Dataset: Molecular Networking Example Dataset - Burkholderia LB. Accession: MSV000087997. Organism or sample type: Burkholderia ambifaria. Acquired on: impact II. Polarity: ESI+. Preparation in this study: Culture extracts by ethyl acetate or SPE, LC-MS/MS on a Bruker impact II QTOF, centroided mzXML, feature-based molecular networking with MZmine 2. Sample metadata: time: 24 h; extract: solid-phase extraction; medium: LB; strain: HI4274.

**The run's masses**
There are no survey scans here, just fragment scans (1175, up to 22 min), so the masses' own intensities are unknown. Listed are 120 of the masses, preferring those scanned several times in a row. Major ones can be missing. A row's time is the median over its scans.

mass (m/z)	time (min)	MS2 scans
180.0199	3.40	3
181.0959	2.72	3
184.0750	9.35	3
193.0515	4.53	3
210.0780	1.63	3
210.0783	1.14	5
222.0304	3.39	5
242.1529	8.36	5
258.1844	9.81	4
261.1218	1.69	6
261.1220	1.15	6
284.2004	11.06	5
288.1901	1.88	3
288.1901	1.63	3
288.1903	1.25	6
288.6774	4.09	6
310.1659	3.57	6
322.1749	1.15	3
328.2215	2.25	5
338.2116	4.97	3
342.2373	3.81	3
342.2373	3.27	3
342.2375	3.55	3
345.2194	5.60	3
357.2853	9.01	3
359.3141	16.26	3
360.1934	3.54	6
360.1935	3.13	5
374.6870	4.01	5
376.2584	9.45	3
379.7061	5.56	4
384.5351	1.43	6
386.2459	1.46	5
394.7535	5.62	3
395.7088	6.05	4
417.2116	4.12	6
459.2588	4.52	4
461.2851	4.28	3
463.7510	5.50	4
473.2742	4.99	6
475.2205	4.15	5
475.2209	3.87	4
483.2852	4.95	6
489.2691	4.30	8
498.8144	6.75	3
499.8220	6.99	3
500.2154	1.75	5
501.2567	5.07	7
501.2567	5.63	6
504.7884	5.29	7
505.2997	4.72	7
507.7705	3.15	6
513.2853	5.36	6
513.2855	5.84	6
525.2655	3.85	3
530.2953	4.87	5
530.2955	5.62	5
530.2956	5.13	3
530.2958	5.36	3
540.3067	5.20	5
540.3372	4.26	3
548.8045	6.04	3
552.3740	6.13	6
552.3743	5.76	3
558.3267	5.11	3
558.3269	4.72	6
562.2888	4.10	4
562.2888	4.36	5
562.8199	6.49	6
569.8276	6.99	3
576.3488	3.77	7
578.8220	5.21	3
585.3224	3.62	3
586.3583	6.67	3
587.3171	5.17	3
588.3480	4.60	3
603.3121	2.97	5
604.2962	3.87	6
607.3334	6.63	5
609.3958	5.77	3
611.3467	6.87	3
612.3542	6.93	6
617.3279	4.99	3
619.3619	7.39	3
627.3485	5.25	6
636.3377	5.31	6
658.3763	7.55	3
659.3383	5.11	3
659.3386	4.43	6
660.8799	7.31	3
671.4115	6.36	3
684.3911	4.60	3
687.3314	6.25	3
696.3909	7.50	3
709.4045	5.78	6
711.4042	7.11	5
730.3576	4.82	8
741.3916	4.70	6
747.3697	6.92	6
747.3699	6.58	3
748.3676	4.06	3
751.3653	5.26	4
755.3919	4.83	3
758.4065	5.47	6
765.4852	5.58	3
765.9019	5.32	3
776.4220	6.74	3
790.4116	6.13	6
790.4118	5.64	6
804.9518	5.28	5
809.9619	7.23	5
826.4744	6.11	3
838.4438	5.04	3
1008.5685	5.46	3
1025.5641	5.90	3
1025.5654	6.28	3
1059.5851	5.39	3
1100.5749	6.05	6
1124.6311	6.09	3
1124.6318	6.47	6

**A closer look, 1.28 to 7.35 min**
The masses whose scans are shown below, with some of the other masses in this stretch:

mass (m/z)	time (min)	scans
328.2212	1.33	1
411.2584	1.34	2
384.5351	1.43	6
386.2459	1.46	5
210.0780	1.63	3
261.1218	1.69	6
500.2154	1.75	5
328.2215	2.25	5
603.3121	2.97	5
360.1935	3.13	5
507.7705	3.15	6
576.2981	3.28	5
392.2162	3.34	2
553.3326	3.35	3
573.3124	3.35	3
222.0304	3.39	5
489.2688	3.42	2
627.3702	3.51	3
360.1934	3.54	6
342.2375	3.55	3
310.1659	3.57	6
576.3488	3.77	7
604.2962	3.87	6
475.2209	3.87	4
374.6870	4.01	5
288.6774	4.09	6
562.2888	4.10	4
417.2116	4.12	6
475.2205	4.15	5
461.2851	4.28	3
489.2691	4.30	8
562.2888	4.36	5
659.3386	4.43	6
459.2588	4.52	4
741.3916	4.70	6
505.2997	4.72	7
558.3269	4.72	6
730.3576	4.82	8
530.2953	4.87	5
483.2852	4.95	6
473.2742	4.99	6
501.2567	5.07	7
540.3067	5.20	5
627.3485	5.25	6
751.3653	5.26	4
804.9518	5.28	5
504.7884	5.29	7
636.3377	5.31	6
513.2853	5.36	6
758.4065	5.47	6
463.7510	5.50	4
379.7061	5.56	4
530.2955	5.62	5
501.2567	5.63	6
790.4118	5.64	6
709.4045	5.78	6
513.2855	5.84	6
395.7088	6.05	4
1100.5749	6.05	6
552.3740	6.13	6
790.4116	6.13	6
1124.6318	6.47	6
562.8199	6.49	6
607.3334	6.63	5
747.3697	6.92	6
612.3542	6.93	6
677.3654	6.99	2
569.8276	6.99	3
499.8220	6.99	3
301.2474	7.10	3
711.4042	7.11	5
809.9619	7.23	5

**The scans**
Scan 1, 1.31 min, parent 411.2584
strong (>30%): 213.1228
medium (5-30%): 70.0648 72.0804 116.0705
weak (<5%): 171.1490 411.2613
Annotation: [M+H]+ of C20H34N4O5; probably CC(C)C(N)C(=O)NC(C(=O)N1CCCC1C(=O)N1CCCC1C(=O)O)C(C)C or a near isomer.

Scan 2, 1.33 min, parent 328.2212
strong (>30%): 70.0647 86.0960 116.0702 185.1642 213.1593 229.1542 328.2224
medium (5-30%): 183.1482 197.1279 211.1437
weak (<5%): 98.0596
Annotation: Ion C16H30N3O4+, likely [M+H]+ of C16H29N3O4; structure open.
Candidates for C16H29N3O4 [M+H]+, with the chance of each: Ile-Val-Pro, CCC(C)C(N)C(=O)NC(C(=O)N1CCCC1C(=O)O)C(C)C 0.14; Leu-Val-Pro, CC(C)CC(N)C(=O)NC(C(=O)N1CCCC1C(=O)O)C(C)C 0.06; Val-Ile-Pro, CCC(C)C(NC(=O)C(N)C(C)C)C(=O)N1CCCC1C(=O)O 0.06; something else 0.74

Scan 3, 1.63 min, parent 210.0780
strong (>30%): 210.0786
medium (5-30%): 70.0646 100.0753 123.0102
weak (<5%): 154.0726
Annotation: [M+H]+ of C7H15NO4S; best candidate, uncertain: 3[N-Morpholino]propane sulfonic acid, O=S(=O)(O)CCCN1CCOCC1.
Candidates for C7H15NO4S [M+H]+, with the chance of each: 3[N-Morpholino]propane sulfonic acid, O=S(=O)(O)CCCN1CCOCC1 0.64; something else 0.36

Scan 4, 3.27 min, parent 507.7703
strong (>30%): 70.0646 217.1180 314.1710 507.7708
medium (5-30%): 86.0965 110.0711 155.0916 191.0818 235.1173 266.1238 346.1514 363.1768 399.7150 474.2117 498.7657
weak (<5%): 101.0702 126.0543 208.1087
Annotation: By mass alone: 155.0916 C6H11N4O+, 86.0965 C5H12N+, 70.0646 C4H8N+. No formula scored well. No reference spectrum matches.

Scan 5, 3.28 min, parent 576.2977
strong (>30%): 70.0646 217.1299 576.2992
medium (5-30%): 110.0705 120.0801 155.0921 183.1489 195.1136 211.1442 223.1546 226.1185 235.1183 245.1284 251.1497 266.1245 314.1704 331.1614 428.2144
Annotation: By mass alone: 120.0801 C8H10N+, 70.0646 C4H8N+. No formula scored well. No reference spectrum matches.

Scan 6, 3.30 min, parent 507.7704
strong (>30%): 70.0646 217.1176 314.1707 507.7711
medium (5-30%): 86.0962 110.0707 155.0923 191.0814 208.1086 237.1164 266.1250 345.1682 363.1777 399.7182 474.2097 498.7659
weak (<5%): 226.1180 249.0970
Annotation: By mass alone: 86.0962 C5H12N+, 70.0646 C4H8N+. No formula scored well. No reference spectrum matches.

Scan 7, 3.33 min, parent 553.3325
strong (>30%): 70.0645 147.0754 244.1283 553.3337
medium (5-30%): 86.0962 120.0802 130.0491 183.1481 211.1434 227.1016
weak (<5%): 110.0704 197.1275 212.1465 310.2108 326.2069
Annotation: Tentatively CC(C)CC(N)C(=O)N1CCCC1C(=O)NC(C(=O)N1CCCC1C(=O)NC(CCC(N)=O)C(=O)O)C(C)C or a related isomer (C26H44N6O7, [M+H]+).

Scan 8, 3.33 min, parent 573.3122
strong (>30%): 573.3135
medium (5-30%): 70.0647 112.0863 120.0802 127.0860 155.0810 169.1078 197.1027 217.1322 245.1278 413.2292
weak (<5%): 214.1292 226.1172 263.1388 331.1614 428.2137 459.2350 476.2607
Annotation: Tentatively NC(N)=NCCCC(N)C(=O)NCC(=O)N1CCCC1C(=O)NC(Cc1ccccc1)C(=O)N1CCCC1C(=O)O or a related isomer (C27H40N8O6, [M+H]+).
Candidates for C27H40N8O6 [M+H]+, with the chance of each: NC(N)=NCCCC(N)C(=O)NCC(=O)N1CCCC1C(=O)NC(Cc1ccccc1)C(=O)N1CCCC1C(=O)O 0.14; something else 0.86

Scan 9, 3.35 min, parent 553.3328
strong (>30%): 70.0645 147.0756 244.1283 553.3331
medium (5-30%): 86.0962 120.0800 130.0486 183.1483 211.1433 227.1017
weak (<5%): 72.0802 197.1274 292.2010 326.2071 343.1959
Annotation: Tentatively CC(C)CC(N)C(=O)N1CCCC1C(=O)NC(C(=O)N1CCCC1C(=O)NC(CCC(N)=O)C(=O)O)C(C)C or a related isomer (C26H44N6O7, [M+H]+).

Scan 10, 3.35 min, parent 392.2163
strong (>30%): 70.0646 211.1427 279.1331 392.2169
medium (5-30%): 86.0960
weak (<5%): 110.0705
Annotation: Tentatively Ile-Pro-Tyr, CCC(C)C(N)C(=O)N1CCCC1C(=O)NC(Cc1ccc(O)cc1)C(=O)O or a related isomer (C20H29N3O5, [M+H]+).
Candidates for C20H29N3O5 [M+H]+, with the chance of each: Ile-Pro-Tyr, CCC(C)C(N)C(=O)N1CCCC1C(=O)NC(Cc1ccc(O)cc1)C(=O)O 0.12; Leu-Pro-Tyr, CC(C)CC(N)C(=O)N1CCCC1C(=O)NC(Cc1ccc(O)cc1)C(=O)O 0.07; something else 0.81

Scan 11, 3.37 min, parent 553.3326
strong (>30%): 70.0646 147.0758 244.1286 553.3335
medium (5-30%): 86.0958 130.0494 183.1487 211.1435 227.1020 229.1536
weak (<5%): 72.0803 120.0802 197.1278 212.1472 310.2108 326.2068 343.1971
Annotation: Tentatively CC(C)CC(N)C(=O)N1CCCC1C(=O)NC(C(=O)N1CCCC1C(=O)NC(CCC(N)=O)C(=O)O)C(C)C or a related isomer (C26H44N6O7, [M+H]+).

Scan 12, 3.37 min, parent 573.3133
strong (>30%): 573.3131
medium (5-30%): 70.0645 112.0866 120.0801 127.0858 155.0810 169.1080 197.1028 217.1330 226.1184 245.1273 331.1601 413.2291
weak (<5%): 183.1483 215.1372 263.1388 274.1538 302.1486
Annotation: Tentatively NC(N)=NCCCC(N)C(=O)NCC(=O)N1CCCC1C(=O)NC(Cc1ccccc1)C(=O)N1CCCC1C(=O)O or a related isomer (C27H40N8O6, [M+H]+). Class: Polypeptides.

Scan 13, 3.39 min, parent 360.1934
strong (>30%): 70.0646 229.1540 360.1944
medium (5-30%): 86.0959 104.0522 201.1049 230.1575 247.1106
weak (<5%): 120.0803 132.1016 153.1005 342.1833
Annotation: Ion C16H30N3O4S+, likely [M+H]+ of C16H29N3O4S; structure open.
Candidates for C16H29N3O4S [M+H]+, with the chance of each: Met-Pro-Leu, CSCCC(N)C(=O)N1CCCC1C(=O)NC(CC(C)C)C(=O)O 0.20; Met-Pro-Ile, CCC(C)C(NC(=O)C1CCCN1C(=O)C(N)CCSC)C(=O)O 0.17; something else 0.63

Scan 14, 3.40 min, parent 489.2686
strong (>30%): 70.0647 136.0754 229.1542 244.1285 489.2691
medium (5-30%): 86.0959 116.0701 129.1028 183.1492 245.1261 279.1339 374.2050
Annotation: Tentatively CC(C)CC(N)C(=O)N1CCCC1C(=O)NC(Cc1ccc(O)cc1)C(=O)N1CCCC1C(=O)O or a related isomer (C25H36N4O6, [M+H]+).
Candidates for C25H36N4O6 [M+H]+, with the chance of each: CC(C)CC(N)C(=O)N1CCCC1C(=O)NC(Cc1ccc(O)cc1)C(=O)N1CCCC1C(=O)O 0.11; something else 0.89

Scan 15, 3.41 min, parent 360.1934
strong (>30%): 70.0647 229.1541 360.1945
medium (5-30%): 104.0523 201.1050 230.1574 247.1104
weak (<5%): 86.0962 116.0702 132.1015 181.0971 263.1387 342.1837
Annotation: Ion C16H30N3O4S+, likely [M+H]+ of C16H29N3O4S; structure open.
Candidates for C16H29N3O4S [M+H]+, with the chance of each: Met-Pro-Leu, CSCCC(N)C(=O)N1CCCC1C(=O)NC(CC(C)C)C(=O)O 0.20; Met-Pro-Ile, CCC(C)C(NC(=O)C1CCCN1C(=O)C(N)CCSC)C(=O)O 0.17; something else 0.63

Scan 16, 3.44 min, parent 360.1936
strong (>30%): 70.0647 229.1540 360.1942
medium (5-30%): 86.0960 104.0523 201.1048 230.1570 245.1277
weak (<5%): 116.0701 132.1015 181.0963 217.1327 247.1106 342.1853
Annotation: Ion C16H30N3O4S+, likely [M+H]+ of C16H29N3O4S; structure open.
Candidates for C16H29N3O4S [M+H]+, with the chance of each: Met-Pro-Leu, CSCCC(N)C(=O)N1CCCC1C(=O)NC(CC(C)C)C(=O)O 0.20; Met-Pro-Ile, CCC(C)C(NC(=O)C1CCCN1C(=O)C(N)CCSC)C(=O)O 0.17; something else 0.63

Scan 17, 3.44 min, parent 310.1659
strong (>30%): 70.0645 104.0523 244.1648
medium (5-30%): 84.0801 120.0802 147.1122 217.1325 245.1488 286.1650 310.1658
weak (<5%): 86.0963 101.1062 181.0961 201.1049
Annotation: By mass alone: 120.0802 C8H10N+, 84.0801 C5H10N+, 70.0645 C4H8N+. Formula candidates: C13H28NO5S+, score 0.18. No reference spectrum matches.

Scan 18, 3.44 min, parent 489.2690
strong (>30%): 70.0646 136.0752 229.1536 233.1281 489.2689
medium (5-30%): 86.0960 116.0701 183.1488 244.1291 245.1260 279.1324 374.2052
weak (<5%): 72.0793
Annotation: Tentatively CC(C)CC(N)C(=O)N1CCCC1C(=O)NC(Cc1ccc(O)cc1)C(=O)N1CCCC1C(=O)O or a related isomer (C25H36N4O6, [M+H]+). Class: Polypeptides.
Candidates for C25H36N4O6 [M+H]+, with the chance of each: CC(C)CC(N)C(=O)N1CCCC1C(=O)NC(Cc1ccc(O)cc1)C(=O)N1CCCC1C(=O)O 0.11; something else 0.89

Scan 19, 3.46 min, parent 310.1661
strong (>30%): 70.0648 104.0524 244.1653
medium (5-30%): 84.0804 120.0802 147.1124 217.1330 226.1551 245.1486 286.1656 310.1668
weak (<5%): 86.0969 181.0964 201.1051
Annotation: By mass alone: 120.0802 C8H10N+, 84.0804 C5H10N+, 70.0648 C4H8N+. Formula candidates: C13H28NO5S+, score 0.16. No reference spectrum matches.

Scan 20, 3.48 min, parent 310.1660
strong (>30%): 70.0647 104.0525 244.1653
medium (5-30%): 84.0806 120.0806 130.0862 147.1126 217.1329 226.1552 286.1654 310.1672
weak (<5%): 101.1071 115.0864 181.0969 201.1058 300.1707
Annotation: By mass alone: 120.0806 C8H10N+, 84.0806 C5H10N+, 70.0647 C4H8N+. Formula candidates: C13H28NO5S+, score 0.16. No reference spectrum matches.

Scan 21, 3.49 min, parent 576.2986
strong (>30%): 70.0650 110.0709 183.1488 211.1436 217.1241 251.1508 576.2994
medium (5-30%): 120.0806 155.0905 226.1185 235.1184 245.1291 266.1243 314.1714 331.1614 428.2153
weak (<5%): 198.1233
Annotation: By mass alone: 120.0806 C8H10N+, 70.0650 C4H8N+. No formula scored well. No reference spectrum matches.

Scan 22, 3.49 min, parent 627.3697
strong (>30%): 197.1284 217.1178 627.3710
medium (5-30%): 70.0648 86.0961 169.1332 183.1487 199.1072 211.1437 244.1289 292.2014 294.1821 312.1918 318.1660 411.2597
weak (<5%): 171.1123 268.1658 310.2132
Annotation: Tentatively CCC(C)C(NC(=O)C1CCCN1C(=O)C(N)C(C)C)C(=O)NC(C(=O)N1CCCC1C(=O)NC(C(=O)O)C(C)O)C(C)O or a related isomer (C29H50N6O9, [M+H]+).
Candidates for C29H50N6O9 [M+H]+, with the chance of each: CCC(C)C(NC(=O)C1CCCN1C(=O)C(N)C(C)C)C(=O)NC(C(=O)N1CCCC1C(=O)NC(C(=O)O)C(C)O)C(C)O 0.12; CC(C)CC(NC(=O)C1CCCN1C(=O)C(N)C(C)C)C(=O)NC(C(=O)N1CCCC1C(=O)NC(C(=O)O)C(C)O)C(C)O (in silico) 0.03; something else 0.85

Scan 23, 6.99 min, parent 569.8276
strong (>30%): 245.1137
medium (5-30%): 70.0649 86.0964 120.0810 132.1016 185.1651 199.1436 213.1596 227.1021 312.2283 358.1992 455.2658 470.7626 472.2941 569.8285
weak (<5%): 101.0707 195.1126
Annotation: By mass alone: 120.0810 C8H10N+, 86.0964 C5H12N+, 70.0649 C4H8N+. No formula scored well. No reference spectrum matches.

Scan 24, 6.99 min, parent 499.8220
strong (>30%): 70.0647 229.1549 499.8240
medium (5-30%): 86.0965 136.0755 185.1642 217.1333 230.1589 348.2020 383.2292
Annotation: By mass alone: 86.0965 C5H12N+, 70.0647 C4H8N+. No formula scored well. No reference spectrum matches.

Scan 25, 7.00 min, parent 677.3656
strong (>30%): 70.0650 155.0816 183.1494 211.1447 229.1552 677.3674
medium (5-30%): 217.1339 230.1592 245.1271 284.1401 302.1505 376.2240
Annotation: Ion C36H49N6O7+, likely [M+H]+ of C36H48N6O7; structure open. Class: Polypeptides.
Candidates for C36H48N6O7 [M+H]+, with the chance of each: CC(C)CC(NC(=O)C1CCCN1C(=O)C(Cc1ccccc1)NC(=O)C1CCCN1C(=O)CN)C(=O)NC(Cc1ccccc1)C(=O)O (in silico) 0.11; CCC(C)C(NC(=O)C1CCCN1C(=O)C(Cc1ccccc1)NC(=O)C1CCCN1C(=O)CN)C(=O)NC(Cc1ccccc1)C(=O)O (in silico) 0.05; something else 0.84

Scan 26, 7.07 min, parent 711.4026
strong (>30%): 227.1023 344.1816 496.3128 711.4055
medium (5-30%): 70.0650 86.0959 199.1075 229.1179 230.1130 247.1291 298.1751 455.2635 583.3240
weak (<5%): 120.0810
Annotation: By mass alone: 86.0959 C5H12N+, 70.0650 C4H8N+. No formula scored well. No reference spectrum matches.

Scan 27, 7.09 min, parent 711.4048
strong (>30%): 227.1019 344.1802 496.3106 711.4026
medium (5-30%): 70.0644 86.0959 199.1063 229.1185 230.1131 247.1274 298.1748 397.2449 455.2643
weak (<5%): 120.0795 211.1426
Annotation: By mass alone: 86.0959 C5H12N+, 70.0644 C4H8N+. No formula scored well. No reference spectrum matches.

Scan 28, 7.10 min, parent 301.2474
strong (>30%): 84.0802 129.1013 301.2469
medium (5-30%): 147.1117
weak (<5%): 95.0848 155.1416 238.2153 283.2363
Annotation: [M+H]+ of C16H32N2O3; best candidate, uncertain: Lys-C10:0, CCCCCCCCCC(=O)NC(CCCCN)C(=O)O.
Candidates for C16H32N2O3 [M+H]+, with the chance of each: Lys-C10:0, CCCCCCCCCC(=O)NC(CCCCN)C(=O)O 0.64; something else 0.36

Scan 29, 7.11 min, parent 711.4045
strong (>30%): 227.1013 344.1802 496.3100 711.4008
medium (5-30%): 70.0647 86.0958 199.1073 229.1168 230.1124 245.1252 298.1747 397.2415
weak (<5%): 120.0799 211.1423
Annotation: By mass alone: 86.0958 C5H12N+, 70.0647 C4H8N+. No formula scored well. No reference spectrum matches.

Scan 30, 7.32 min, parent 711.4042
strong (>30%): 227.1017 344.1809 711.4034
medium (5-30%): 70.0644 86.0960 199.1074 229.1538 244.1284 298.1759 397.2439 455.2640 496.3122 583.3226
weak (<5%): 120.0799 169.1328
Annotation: By mass alone: 86.0960 C5H12N+, 70.0644 C4H8N+. No formula scored well. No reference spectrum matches.

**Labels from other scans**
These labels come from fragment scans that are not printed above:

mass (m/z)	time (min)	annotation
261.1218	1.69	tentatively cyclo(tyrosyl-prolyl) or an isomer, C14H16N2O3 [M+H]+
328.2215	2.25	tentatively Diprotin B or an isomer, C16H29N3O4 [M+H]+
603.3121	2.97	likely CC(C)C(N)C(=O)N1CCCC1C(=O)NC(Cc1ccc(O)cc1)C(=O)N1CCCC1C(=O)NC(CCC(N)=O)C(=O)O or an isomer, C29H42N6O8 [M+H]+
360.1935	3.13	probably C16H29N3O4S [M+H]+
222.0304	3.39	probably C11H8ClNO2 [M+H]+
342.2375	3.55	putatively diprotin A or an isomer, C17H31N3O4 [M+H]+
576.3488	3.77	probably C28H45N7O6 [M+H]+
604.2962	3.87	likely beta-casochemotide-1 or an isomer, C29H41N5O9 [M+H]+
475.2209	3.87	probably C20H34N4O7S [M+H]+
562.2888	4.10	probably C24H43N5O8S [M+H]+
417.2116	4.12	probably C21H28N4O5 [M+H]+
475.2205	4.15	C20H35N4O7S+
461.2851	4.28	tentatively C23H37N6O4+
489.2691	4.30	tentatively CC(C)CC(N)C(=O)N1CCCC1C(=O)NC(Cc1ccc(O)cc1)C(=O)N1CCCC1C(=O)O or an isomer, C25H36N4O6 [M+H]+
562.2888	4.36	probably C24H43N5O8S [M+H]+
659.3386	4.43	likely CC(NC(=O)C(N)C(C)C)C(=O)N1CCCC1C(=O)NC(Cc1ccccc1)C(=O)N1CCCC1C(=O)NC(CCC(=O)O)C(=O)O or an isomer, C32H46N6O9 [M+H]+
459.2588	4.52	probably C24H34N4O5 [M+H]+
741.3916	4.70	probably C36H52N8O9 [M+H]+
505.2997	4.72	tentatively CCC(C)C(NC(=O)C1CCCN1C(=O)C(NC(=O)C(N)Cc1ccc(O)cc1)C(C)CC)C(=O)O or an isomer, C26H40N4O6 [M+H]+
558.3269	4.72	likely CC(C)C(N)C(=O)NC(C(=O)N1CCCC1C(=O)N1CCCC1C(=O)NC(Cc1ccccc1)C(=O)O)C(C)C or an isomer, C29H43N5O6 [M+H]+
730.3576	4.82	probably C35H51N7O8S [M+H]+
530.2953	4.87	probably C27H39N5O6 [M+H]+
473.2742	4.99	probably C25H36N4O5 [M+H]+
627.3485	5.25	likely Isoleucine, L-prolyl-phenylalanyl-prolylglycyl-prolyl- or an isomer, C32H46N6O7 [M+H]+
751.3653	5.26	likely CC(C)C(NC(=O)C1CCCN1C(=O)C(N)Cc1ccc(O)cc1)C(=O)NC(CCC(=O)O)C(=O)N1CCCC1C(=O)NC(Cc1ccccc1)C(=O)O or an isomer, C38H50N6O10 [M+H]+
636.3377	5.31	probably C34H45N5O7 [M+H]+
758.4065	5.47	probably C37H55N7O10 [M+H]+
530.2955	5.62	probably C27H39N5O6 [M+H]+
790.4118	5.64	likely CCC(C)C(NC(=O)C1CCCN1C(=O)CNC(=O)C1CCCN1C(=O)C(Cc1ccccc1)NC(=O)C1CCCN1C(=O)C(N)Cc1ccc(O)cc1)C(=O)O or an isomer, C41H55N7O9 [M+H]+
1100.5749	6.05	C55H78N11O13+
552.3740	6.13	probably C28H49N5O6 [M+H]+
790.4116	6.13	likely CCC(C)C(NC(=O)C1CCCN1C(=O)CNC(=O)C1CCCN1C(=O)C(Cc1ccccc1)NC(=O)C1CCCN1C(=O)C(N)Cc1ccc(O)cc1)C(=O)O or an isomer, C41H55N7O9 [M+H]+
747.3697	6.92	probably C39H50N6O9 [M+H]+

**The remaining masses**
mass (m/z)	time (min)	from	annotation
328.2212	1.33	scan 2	probably C16H29N3O4 [M+H]+
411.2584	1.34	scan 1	likely CC(C)C(N)C(=O)NC(C(=O)N1CCCC1C(=O)N1CCCC1C(=O)O)C(C)C or an isomer, C20H34N4O5 [M+H]+
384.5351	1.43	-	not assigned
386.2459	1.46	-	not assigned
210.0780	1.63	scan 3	tentatively 3[N-Morpholino]propane sulfonic acid, C7H15NO4S [M+H]+, usually a lab contaminant
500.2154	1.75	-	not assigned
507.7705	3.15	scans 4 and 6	not assigned
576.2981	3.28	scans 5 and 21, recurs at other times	not assigned (perhaps background, or a peak's tail)
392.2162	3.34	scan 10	tentatively Ile-Pro-Tyr or an isomer, C20H29N3O5 [M+H]+
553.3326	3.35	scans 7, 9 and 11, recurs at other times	tentatively CC(C)CC(N)C(=O)N1CCCC1C(=O)NC(C(=O)N1CCCC1C(=O)NC(CCC(N)=O)C(=O)O)C(C)C or an isomer, C26H44N6O7 [M+H]+ (perhaps background, or a peak's tail)
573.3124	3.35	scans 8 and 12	tentatively NC(N)=NCCCC(N)C(=O)NCC(=O)N1CCCC1C(=O)NC(Cc1ccccc1)C(=O)N1CCCC1C(=O)O or an isomer, C27H40N8O6 [M+H]+
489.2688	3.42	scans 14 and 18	tentatively CC(C)CC(N)C(=O)N1CCCC1C(=O)NC(Cc1ccc(O)cc1)C(=O)N1CCCC1C(=O)O or an isomer, C25H36N4O6 [M+H]+
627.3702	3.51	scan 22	tentatively CCC(C)C(NC(=O)C1CCCN1C(=O)C(N)C(C)C)C(=O)NC(C(=O)N1CCCC1C(=O)NC(C(=O)O)C(C)O)C(C)O or an isomer, C29H50N6O9 [M+H]+
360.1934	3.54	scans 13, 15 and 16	probably C16H29N3O4S [M+H]+
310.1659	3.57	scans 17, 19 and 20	not assigned
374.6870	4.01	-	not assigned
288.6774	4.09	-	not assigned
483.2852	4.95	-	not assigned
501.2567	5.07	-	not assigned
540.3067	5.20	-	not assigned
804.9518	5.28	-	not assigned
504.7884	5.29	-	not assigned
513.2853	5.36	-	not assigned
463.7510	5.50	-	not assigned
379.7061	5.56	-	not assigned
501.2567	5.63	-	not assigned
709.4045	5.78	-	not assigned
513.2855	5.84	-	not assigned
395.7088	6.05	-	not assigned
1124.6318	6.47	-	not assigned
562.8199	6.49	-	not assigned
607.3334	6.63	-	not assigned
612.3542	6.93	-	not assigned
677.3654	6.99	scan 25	probably C36H48N6O7 [M+H]+
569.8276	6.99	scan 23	not assigned
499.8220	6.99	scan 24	not assigned
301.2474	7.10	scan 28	tentatively Lys-C10:0, C16H32N2O3 [M+H]+
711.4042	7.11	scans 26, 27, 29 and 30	not assigned
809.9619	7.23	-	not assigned